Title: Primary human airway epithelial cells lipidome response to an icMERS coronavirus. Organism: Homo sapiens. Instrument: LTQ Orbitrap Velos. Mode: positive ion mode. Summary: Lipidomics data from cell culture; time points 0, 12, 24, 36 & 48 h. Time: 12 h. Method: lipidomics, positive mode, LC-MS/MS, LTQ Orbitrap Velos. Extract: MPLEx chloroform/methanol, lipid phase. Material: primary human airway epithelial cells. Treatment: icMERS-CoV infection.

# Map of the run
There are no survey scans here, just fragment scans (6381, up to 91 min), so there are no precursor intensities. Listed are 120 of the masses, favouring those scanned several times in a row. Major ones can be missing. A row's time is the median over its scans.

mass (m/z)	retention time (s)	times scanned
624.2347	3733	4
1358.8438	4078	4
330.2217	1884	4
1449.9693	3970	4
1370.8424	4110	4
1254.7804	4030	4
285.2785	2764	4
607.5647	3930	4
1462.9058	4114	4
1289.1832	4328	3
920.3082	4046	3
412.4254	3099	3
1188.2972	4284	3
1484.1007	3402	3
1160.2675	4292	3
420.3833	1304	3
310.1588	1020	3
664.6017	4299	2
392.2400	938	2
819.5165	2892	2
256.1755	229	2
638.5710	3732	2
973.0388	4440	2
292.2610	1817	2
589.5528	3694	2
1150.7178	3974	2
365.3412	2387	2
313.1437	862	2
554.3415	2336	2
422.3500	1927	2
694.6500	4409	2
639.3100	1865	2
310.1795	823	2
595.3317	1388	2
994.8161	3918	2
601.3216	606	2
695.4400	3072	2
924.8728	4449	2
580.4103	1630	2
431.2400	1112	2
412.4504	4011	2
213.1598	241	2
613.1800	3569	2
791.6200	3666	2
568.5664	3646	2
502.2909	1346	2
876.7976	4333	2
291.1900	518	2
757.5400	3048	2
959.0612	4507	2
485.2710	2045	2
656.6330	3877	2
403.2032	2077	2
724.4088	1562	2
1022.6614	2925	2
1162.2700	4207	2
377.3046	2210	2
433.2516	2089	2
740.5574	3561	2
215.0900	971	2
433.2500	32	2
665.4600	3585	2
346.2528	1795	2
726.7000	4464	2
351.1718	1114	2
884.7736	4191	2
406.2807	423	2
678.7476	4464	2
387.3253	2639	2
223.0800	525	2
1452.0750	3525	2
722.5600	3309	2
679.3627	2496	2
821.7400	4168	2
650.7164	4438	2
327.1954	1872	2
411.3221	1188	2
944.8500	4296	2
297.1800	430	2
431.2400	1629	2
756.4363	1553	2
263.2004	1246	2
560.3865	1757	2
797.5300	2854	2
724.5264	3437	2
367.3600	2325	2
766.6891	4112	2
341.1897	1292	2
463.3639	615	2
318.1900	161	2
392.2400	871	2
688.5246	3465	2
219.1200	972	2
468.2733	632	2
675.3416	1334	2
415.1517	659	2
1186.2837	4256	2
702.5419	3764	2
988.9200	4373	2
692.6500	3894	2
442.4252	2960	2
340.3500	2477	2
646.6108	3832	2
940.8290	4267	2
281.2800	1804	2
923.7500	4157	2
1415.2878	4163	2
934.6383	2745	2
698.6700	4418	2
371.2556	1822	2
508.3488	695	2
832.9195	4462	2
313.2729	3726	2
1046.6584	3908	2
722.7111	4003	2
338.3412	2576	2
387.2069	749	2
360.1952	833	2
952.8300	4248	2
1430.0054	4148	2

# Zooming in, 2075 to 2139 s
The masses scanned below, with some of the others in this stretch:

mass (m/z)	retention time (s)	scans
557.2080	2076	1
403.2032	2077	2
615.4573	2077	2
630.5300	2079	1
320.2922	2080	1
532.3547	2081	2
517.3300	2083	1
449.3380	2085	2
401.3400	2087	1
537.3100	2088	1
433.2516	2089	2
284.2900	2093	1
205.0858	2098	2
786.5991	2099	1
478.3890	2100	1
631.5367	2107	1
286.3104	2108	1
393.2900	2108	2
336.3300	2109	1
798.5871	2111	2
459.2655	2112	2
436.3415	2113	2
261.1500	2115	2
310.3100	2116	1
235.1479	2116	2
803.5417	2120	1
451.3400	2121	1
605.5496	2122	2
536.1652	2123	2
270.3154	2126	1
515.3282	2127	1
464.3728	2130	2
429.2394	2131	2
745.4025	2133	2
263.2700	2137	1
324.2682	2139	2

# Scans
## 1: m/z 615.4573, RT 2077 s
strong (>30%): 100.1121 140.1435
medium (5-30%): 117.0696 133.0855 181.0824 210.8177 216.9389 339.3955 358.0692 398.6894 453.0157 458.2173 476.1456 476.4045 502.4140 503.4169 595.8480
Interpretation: Likely the lipid HexCer 27:3;O2 (C33H59NO8, [M+NH4]+). A better scan would help confirm this.
Assigned peaks: 100.1121 = C6H14N+; 117.0696 = C9H9+; 140.1435 = C9H18N+; 181.0824 = C5H13N2O5+; 502.4140 = C31H54N2O3+•

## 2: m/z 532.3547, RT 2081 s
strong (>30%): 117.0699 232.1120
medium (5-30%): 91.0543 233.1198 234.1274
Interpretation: Low-mass fragments fit 117.0699 C9H9+, 91.0543 C7H7+. Ranked ion formulas (unconfirmed): C31H51NO4P+, score 0.25.

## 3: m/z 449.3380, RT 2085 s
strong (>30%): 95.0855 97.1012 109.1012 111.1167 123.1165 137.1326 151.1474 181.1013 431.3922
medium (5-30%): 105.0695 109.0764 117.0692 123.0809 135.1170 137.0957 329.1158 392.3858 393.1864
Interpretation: Low-mass fragments fit 151.1474 C11H19+, 137.1326 C10H17+, 135.1170 C10H15+, 123.1165 C9H15+, 123.0809 C8H11O+, 117.0692 C9H9+, 111.1167 C8H15+, 109.1012 C8H13+, 109.0764 C6H9N2+, 105.0695 C8H9+, 97.1012 C7H13+, 95.0855 C7H11+. Ranked ion formulas (unconfirmed): C26H45N2O4+, score 0.25.

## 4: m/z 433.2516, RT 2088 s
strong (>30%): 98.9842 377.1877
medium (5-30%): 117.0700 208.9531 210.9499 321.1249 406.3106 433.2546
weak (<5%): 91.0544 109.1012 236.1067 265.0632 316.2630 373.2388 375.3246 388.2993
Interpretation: Losses from the precursor: C4H8 to 377.1877. Low-mass fragments fit 117.0700 C9H9+.

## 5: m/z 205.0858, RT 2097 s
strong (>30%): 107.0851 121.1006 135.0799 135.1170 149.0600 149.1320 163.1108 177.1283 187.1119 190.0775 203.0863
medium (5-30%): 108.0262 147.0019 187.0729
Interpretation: Ion formula probably C12H13O3+. The call may need more than this one scan.

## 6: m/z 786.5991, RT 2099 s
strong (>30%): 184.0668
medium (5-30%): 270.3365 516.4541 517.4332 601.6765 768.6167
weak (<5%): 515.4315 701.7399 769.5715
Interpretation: Ion formula probably C44H85NO8P+. Much of the strong signal is not assigned to this ion.

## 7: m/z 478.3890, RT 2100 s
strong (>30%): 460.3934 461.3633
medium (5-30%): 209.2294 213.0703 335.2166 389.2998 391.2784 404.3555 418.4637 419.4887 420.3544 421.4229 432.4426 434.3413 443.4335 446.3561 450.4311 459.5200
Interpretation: Ion formula probably C29H52NO4+.

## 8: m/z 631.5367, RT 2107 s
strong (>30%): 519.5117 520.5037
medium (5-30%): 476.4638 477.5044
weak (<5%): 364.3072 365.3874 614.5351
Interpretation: Reads as inorganic or metal-containing ion.

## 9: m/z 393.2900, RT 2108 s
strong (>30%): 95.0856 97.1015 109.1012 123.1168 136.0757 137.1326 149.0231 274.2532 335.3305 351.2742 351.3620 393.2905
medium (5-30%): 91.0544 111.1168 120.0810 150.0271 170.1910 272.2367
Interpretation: Low-mass fragments fit 170.1910 C11H24N+, 137.1326 C10H17+, 123.1168 C9H15+, 120.0810 C8H10N+, 111.1168 C8H15+, 109.1012 C8H13+, 97.1015 C7H13+, 95.0856 C7H11+, 91.0544 C7H7+.

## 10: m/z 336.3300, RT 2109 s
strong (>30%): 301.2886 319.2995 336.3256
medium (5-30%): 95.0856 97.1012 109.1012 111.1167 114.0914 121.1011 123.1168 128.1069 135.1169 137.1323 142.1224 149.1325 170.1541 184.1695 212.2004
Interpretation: Low-mass fragments fit 135.1169 C10H15+, 123.1168 C9H15+, 121.1011 C9H13+, 111.1167 C8H15+, 109.1012 C8H13+, 97.1012 C7H13+, 95.0856 C7H11+.

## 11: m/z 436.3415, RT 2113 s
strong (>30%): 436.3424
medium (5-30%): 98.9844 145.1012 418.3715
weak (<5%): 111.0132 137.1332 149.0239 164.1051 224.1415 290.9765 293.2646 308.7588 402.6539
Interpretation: The ion is C26H46NO4+. A better scan would help confirm this.

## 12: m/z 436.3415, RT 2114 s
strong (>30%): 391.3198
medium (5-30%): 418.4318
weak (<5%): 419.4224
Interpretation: [M+NH4]+ of C26H42O4; best candidate, uncertain: Maxacalcitol, C=C1C(=CC=C2CCCC3(C)C2CCC3C(C)OCCC(C)(C)O)CC(O)CC1O.
Structure candidates for C26H42O4 [M+NH4]+, most likely first: 61% Maxacalcitol, C=C1C(=CC=C2CCCC3(C)C2CCC3C(C)OCCC(C)(C)O)CC(O)CC1O; 4% CC(=O)OC1CCC2(C)C(CCC3C2CCC2(C)C(C(C)CCC(=O)O)CCC32)C1; 4% CC(C)(C)CCCCCCc1cc(CCCCCCC2(OC=O)CC2)cc(O)c1O; 3% CC(C)(C)CCCCCCc1cc(O)c(O)c(CCCCCCC2(OC=O)CC2)c1; 28% none of these
Assigned peaks: 391.3198 = C25H43O3+ loss of CH3NO

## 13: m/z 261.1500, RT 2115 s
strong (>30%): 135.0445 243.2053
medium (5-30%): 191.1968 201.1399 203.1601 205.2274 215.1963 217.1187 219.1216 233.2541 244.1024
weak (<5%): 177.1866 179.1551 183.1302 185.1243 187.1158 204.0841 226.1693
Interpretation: The ion is C16H21O3+. A better scan would help confirm this. Much of the strong signal is not assigned to this ion.

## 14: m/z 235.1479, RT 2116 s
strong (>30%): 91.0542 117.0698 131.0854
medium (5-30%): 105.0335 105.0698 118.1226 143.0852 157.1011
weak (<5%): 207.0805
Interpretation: The ion is C18H19+.
Assigned peaks: 91.0542 = C7H7+ loss of C11H12; 105.0698 = C8H9+ loss of C10H10; 117.0698 = C9H9+ loss of C9H10; 131.0854 = C10H11+ loss of C8H8; 143.0852 = C11H11+ loss of C7H8; 157.1011 = C12H13+ loss of C6H6

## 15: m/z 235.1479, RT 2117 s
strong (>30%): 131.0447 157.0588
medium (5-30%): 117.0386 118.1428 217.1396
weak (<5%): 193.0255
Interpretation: The ion is C18H19+. A better scan would help confirm this. Much of the strong signal is not assigned to this ion.

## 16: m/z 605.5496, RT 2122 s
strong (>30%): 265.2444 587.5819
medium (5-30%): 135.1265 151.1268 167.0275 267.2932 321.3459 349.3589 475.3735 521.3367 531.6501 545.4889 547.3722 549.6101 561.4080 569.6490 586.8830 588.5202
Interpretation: The ion is C39H73O4+. A better scan would help confirm this.

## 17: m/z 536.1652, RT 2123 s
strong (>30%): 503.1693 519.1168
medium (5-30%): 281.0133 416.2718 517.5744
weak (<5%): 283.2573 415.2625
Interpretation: Reads as siloxane background ion. A better scan would help confirm this.

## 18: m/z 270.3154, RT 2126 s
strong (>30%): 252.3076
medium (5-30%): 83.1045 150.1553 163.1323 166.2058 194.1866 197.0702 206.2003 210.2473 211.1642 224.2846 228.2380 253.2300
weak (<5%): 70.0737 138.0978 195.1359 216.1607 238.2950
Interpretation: Ion formula probably C18H40N+. Much of the strong signal is not assigned to this ion.

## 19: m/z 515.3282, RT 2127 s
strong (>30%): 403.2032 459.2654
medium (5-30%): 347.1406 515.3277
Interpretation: Ion C31H48O4P+, likely [M+H]+ of C31H47O4P; structure open.
Assigned peaks: 347.1406 = C19H24O4P+ loss of C12H24; 403.2032 = C23H32O4P+ loss of C8H16; 459.2654 = C27H40O4P+ loss of C4H8; 515.3277 = precursor

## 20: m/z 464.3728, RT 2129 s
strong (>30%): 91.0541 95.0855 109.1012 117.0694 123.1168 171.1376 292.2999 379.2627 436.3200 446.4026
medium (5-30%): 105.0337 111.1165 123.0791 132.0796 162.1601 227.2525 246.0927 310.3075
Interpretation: Ion formula probably C28H50NO4+.
Assigned peaks: 91.0541 = C7H7+; 95.0855 = C7H11+; 105.0337 = C7H5O+; 109.1012 = C8H13+; 111.1165 = C8H15+; 117.0694 = C9H9+; 123.1168 = C9H15+; 171.1376 = C10H19O2+; 292.2999 = C20H38N+ loss of C8H12O4

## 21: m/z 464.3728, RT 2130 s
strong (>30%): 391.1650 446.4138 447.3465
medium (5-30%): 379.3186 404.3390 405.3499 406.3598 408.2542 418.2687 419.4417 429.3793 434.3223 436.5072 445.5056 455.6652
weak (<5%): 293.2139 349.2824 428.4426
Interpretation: Ion formula probably C28H50NO4+.

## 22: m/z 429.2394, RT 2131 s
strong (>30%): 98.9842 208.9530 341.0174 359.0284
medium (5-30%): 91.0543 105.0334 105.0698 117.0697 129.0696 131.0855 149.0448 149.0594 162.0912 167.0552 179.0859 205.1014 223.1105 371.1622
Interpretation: Reads as siloxane background ion.

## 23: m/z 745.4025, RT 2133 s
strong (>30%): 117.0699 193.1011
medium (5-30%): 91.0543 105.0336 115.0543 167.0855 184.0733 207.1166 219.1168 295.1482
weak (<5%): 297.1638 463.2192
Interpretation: Low-mass fragments fit 117.0699 C9H9+, 115.0543 C9H7+, 91.0543 C7H7+. Ranked ion formulas (unconfirmed): C37H61O15+, score 0.15.

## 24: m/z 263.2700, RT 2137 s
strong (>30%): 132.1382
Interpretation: Ion formula probably C14H35N2O2+. A better scan would help confirm this.
Assigned peaks: 132.1382 = C7H18NO+ loss of C7H17NO

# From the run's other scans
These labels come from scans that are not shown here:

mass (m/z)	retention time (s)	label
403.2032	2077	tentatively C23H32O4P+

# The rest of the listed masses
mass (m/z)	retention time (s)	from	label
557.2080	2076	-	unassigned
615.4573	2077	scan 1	likely HexCer 27:3;O2, C33H59NO8 [M+NH4]+
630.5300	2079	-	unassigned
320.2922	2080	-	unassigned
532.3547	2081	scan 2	unassigned
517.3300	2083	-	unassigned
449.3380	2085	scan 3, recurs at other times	unassigned (perhaps background, or a peak's tail)
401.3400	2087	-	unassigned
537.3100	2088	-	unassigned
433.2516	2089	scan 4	unassigned
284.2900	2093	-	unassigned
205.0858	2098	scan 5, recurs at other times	tentatively C12H13O3+ (perhaps background, or a peak's tail)
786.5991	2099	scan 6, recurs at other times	tentatively C44H85NO8P+ (the spectrum may be mixed) (perhaps background, or a peak's tail)
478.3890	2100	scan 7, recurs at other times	tentatively C29H52NO4+ (perhaps background, or a peak's tail)
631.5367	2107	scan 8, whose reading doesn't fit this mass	unassigned
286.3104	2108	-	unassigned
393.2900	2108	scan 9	unassigned
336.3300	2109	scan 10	unassigned
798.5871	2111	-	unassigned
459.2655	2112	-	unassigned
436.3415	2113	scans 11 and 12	tentatively Maxacalcitol, C26H42O4 [M+NH4]+
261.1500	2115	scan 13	probably C16H21O3+ (the spectrum may be mixed)
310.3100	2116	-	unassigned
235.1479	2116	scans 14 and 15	C18H19+
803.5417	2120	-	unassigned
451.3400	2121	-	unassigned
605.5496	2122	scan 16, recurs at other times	probably C39H73O4+ (perhaps background, or a peak's tail)
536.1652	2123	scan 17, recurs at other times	probably a siloxane background ion (perhaps background, or a peak's tail)
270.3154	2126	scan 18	tentatively C18H40N+ (the spectrum may be mixed)
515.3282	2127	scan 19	probably C31H47O4P [M+H]+
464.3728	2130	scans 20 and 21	tentatively C28H50NO4+
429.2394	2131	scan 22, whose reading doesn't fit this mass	unassigned
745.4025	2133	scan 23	unassigned
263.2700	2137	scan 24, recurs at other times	tentatively C14H35N2O2+ (perhaps background, or a peak's tail)
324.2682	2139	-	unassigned